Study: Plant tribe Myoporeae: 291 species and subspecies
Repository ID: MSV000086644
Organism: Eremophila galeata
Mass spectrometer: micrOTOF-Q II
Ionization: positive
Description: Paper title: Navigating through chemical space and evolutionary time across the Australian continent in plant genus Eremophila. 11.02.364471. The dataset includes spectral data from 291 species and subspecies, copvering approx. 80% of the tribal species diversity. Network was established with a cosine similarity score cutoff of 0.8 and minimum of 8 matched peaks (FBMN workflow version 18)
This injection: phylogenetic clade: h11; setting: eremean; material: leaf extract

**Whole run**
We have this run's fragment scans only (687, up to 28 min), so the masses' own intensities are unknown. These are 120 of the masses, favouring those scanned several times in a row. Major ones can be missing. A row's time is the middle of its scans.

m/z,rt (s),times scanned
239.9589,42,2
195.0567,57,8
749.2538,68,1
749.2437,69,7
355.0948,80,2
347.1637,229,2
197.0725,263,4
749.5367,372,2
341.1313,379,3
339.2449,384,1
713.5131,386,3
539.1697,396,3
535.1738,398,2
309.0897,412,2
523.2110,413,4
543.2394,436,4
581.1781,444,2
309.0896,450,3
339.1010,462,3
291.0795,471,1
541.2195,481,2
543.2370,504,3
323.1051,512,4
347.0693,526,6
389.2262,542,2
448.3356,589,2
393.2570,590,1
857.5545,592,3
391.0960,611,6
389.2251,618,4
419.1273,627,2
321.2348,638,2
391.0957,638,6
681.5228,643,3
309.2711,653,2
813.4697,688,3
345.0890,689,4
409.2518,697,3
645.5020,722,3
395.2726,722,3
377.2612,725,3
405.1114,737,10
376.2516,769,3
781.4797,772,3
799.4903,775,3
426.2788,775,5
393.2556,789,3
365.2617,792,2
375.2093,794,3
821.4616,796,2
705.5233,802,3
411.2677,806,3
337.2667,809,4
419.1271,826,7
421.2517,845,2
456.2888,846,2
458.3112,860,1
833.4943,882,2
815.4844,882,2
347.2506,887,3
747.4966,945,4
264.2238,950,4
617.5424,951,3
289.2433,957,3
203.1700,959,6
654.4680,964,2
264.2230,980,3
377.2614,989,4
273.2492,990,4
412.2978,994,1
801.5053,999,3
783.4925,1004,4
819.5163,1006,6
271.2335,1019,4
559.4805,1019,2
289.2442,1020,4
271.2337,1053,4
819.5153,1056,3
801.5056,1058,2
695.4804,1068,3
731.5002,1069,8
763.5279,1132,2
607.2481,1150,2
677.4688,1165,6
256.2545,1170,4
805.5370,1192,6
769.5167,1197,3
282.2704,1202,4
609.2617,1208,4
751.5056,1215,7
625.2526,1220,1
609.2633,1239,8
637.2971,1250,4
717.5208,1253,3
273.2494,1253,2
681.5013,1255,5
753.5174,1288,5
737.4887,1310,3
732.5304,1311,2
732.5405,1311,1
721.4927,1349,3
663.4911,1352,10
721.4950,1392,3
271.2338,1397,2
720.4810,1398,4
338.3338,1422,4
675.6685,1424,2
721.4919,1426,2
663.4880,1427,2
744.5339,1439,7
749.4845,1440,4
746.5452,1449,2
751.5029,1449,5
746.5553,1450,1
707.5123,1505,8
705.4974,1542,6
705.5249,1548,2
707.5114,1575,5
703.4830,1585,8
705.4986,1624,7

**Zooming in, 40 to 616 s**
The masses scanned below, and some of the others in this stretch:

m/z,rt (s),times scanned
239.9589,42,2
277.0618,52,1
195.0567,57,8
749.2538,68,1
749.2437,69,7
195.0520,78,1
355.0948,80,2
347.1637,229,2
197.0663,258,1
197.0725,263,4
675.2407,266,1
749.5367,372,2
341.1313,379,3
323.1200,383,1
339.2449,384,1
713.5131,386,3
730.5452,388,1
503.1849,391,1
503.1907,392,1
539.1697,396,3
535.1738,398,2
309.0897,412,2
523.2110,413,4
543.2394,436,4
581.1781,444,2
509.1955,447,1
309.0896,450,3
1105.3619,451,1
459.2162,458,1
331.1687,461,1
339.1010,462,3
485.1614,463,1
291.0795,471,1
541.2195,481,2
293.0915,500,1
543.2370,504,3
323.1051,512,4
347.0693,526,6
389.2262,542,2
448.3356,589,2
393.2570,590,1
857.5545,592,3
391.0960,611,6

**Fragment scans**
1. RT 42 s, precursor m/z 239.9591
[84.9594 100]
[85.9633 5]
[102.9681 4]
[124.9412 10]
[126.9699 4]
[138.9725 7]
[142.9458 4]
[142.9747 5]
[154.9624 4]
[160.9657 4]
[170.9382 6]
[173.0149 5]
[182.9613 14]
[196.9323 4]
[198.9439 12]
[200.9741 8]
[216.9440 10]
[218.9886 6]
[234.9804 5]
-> Reads as inorganic or metal-containing ion.

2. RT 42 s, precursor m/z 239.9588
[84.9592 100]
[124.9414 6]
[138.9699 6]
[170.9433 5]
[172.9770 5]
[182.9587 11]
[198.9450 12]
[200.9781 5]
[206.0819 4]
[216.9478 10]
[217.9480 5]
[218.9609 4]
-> Reads as inorganic or metal-containing ion.

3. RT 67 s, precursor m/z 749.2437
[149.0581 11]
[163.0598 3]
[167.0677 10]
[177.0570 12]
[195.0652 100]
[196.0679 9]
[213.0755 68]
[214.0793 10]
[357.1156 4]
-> Tentative composition C32H45O20+. A better scan would help confirm this.
Assigned peaks:
  213.0755 C10H13O5+
  195.0652 C10H11O4+
  149.0581 C9H9O2+

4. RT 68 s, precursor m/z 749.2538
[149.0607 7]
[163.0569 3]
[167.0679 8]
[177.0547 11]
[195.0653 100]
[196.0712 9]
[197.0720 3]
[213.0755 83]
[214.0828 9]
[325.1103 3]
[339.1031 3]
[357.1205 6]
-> Tentative composition C32H45O20+.
Assigned peaks:
  357.1205 C16H21O9+
  213.0755 C10H13O5+
  195.0653 C10H11O4+
  177.0547 C10H9O3+
  149.0607 C9H9O2+

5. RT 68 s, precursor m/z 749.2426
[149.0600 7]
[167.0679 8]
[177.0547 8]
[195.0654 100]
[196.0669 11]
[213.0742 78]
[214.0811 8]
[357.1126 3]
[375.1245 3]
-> Tentative composition C32H45O20+. A better scan would help confirm this.
Assigned peaks:
  213.0742 C10H13O5+
  195.0654 C10H11O4+
  177.0547 C10H9O3+
  149.0600 C9H9O2+

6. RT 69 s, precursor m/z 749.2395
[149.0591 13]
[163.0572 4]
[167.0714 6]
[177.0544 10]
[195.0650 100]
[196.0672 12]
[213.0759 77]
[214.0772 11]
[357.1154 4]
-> Tentative composition C32H45O20+. A better scan would help confirm this.
Assigned peaks:
  213.0759 C10H13O5+
  195.0650 C10H11O4+
  177.0544 C10H9O3+
  167.0714 C9H11O3+
  149.0591 C9H9O2+

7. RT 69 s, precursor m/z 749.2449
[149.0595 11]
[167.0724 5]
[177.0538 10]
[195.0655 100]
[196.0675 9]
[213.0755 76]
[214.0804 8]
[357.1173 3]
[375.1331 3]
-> Tentative composition C32H45O20+. A better scan would help confirm this.
Assigned peaks:
  213.0755 C10H13O5+
  195.0655 C10H11O4+
  177.0538 C10H9O3+
  149.0595 C9H9O2+

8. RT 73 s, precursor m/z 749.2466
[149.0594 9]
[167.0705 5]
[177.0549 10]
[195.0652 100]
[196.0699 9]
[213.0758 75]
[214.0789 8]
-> Tentative composition C32H45O20+. A better scan would help confirm this.
Assigned peaks:
  213.0758 C10H13O5+
  195.0652 C10H11O4+
  177.0549 C10H9O3+
  167.0705 C9H11O3+
  149.0594 C9H9O2+

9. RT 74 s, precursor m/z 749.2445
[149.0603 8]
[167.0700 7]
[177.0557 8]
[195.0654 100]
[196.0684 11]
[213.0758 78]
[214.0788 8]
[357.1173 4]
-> Tentative composition C32H45O20+. A better scan would help confirm this.
Assigned peaks:
  213.0758 C10H13O5+
  195.0654 C10H11O4+
  177.0557 C10H9O3+
  167.0700 C9H11O3+
  149.0603 C9H9O2+

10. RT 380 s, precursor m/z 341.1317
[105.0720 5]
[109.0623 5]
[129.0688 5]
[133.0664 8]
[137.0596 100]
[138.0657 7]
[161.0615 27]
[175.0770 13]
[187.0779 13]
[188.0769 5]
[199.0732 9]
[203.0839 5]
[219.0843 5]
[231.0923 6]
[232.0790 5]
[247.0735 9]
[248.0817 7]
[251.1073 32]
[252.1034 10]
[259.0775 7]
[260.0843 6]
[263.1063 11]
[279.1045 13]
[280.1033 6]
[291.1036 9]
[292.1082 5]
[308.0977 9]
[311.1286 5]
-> Tentative composition C15H21N2O7+. The call may need more than this one scan.
Assigned peaks:
  247.0735 C12H11N2O4+
  232.0790 C9H14NO6+ (loss of C6H7NO)
  219.0843 C9H15O6+ (loss of C6H6N2O)
  175.0770 C11H11O2+ (loss of C4H10N2O5)
  161.0615 C10H9O2+ (loss of C5H12N2O5)
  137.0596 C8H9O2+
  133.0664 C9H9O+
  129.0688 C10H9+
  109.0623 C2H9N2O3+

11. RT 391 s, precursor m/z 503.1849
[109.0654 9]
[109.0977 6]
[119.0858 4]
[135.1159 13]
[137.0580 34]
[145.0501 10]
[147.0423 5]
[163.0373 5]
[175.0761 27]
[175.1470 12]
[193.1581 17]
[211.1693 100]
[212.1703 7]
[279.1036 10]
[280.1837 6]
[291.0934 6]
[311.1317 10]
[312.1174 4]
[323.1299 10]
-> Tentative composition C26H31O10+. A better scan would help confirm this.
Structure candidates for C26H32O11 [M+H-H2O]+, most likely first:
  Dehydrodiconiferyl alcohol 4-O-beta-D-glucopyranoside, COc1cc(C2Oc3c(OC)cc(C=CCO)cc3C2CO)ccc1OC1OC(CO)C(O)C(O)C1O 23%
  COc1cc(C2Oc3c(OC)cc(C=CCO)cc3C2COC2OC(CO)C(O)C(O)C2O)ccc1O 4%
  COc1cc(C2Oc3c(OC)cc(C=CCOC4OC(CO)C(O)C(O)C4O)cc3C2CO)ccc1O 3%
  none of these 70%
Assigned peaks:
  323.1299 C20H19O4+ (loss of C6H12O6)
  311.1317 C12H23O9+ (loss of C14H8O)
  279.1036 C18H15O3+
  211.1693 C13H23O2+
  193.1581 C13H21O+
  175.1470 C13H19+
  175.0761 C11H11O2+
  163.0373 C9H7O3+
  147.0423 C9H7O2+
  145.0501 C6H9O4+
  137.0580 C8H9O2+
  135.1159 C10H15+
  119.0858 C9H11+
  109.0654 C7H9O+

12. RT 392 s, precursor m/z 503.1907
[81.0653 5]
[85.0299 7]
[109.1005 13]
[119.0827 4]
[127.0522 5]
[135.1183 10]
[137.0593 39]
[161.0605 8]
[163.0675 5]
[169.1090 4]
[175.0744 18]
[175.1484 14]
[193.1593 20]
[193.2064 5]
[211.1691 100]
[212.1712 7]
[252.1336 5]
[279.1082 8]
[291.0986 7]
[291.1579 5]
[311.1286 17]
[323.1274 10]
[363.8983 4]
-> Likely formula C26H32O11 ([M+H-H2O]+, ion C26H31O10+). A better scan would help confirm this.
Assigned peaks:
  323.1274 C20H19O4+ (loss of C6H12O6)
  311.1286 C19H19O4+ (loss of C7H12O6)
  291.1579 C17H23O4+
  291.0986 C19H15O3+
  279.1082 C11H19O8+
  211.1691 C13H23O2+
  193.1593 C13H21O+
  175.1484 C13H19+
  175.0744 C11H11O2+
  161.0605 C10H9O2+
  137.0593 C8H9O2+
  135.1183 C10H15+
  127.0522 C10H7+
  109.1005 C8H13+
  85.0299 C4H5O2+

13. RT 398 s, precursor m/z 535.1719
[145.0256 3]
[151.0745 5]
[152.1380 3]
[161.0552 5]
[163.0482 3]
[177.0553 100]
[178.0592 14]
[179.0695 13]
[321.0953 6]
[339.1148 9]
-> Likely formula C22H30O15 ([M+H]+, ion C22H31O15+).
Structure candidates for C22H30O15 [M+H]+, most likely first:
  COc1ccc(C=CC(=O)OCC2OC(OCC(O)C(O)C(O)C(O)C(=O)O)C(O)C(O)C2O)cc1O (in silico) 13%
  none of these 87%
Assigned peaks:
  321.0953 C16H17O7+
  179.0695 C10H11O3+
  177.0553 C10H9O3+
  151.0745 C9H11O2+

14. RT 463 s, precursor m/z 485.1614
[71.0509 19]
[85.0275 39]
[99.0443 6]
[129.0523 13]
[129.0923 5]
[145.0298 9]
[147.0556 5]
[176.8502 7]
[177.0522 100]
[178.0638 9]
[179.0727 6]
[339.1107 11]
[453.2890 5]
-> The ion is C22H29O12+. Some main peaks are unassigned, so the spectrum may be mixed.

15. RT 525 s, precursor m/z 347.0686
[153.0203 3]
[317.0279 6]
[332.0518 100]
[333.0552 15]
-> Reads as metal adduct ion. A better scan would help confirm this.

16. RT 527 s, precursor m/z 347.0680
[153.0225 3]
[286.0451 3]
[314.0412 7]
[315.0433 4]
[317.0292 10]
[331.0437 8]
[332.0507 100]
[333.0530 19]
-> Reads as metal adduct ion. A better scan would help confirm this.

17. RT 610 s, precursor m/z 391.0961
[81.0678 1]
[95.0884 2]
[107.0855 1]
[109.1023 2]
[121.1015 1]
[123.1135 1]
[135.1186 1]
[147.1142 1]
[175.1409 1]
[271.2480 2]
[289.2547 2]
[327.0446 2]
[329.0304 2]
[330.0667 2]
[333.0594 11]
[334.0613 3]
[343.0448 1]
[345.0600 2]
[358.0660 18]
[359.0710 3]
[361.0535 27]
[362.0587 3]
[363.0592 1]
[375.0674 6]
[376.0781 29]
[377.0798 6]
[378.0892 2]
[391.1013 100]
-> Reads as metal adduct ion.

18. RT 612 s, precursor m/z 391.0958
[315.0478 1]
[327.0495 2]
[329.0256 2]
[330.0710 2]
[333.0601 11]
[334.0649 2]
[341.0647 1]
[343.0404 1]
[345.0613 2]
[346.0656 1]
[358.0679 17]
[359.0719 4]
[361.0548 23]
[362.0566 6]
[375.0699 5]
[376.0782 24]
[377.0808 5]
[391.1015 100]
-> Reads as metal adduct ion.

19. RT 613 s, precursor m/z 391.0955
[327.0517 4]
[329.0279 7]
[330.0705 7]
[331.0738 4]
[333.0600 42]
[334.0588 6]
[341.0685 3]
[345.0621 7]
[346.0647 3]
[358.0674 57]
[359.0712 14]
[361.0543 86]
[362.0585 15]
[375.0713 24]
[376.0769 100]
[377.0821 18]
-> Reads as metal adduct ion.

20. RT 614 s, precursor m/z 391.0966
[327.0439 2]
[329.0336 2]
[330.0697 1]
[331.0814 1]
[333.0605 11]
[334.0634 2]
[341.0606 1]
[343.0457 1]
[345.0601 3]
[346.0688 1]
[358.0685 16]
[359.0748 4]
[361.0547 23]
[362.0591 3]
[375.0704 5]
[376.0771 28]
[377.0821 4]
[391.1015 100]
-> Reads as metal adduct ion.

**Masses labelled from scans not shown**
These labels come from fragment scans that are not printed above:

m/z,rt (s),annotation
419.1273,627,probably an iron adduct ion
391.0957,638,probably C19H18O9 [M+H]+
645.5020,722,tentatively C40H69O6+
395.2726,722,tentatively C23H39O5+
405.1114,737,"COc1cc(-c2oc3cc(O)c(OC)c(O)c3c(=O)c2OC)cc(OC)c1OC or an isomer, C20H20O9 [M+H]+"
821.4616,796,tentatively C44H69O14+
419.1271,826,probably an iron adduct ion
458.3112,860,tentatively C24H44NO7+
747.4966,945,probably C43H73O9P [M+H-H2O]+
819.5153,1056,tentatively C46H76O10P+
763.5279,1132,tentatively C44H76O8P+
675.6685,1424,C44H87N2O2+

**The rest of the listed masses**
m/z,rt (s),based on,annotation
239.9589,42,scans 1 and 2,probably an inorganic or metal-containing ion
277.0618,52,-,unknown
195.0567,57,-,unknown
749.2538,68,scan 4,tentatively C32H45O20+
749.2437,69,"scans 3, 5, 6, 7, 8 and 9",tentatively C32H45O20+
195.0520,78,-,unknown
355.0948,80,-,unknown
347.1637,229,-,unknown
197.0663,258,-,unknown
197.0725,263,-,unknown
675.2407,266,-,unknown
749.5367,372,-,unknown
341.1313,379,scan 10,tentatively C15H21N2O7+
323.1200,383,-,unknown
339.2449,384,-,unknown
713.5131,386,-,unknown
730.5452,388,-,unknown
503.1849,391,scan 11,tentatively C26H31O10+
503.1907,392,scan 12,probably C26H32O11 [M+H-H2O]+
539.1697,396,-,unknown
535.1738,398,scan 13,probably C22H30O15 [M+H]+
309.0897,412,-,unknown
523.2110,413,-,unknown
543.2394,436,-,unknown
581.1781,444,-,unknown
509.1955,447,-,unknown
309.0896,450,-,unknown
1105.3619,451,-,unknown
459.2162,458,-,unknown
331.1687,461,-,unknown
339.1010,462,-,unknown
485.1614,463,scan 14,probably C22H29O12+ (the spectrum may be mixed)
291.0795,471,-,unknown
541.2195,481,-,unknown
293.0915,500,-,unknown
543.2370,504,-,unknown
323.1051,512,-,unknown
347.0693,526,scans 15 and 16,probably a metal adduct ion
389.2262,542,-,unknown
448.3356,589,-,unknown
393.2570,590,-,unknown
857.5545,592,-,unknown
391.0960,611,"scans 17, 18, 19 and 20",probably a metal adduct ion
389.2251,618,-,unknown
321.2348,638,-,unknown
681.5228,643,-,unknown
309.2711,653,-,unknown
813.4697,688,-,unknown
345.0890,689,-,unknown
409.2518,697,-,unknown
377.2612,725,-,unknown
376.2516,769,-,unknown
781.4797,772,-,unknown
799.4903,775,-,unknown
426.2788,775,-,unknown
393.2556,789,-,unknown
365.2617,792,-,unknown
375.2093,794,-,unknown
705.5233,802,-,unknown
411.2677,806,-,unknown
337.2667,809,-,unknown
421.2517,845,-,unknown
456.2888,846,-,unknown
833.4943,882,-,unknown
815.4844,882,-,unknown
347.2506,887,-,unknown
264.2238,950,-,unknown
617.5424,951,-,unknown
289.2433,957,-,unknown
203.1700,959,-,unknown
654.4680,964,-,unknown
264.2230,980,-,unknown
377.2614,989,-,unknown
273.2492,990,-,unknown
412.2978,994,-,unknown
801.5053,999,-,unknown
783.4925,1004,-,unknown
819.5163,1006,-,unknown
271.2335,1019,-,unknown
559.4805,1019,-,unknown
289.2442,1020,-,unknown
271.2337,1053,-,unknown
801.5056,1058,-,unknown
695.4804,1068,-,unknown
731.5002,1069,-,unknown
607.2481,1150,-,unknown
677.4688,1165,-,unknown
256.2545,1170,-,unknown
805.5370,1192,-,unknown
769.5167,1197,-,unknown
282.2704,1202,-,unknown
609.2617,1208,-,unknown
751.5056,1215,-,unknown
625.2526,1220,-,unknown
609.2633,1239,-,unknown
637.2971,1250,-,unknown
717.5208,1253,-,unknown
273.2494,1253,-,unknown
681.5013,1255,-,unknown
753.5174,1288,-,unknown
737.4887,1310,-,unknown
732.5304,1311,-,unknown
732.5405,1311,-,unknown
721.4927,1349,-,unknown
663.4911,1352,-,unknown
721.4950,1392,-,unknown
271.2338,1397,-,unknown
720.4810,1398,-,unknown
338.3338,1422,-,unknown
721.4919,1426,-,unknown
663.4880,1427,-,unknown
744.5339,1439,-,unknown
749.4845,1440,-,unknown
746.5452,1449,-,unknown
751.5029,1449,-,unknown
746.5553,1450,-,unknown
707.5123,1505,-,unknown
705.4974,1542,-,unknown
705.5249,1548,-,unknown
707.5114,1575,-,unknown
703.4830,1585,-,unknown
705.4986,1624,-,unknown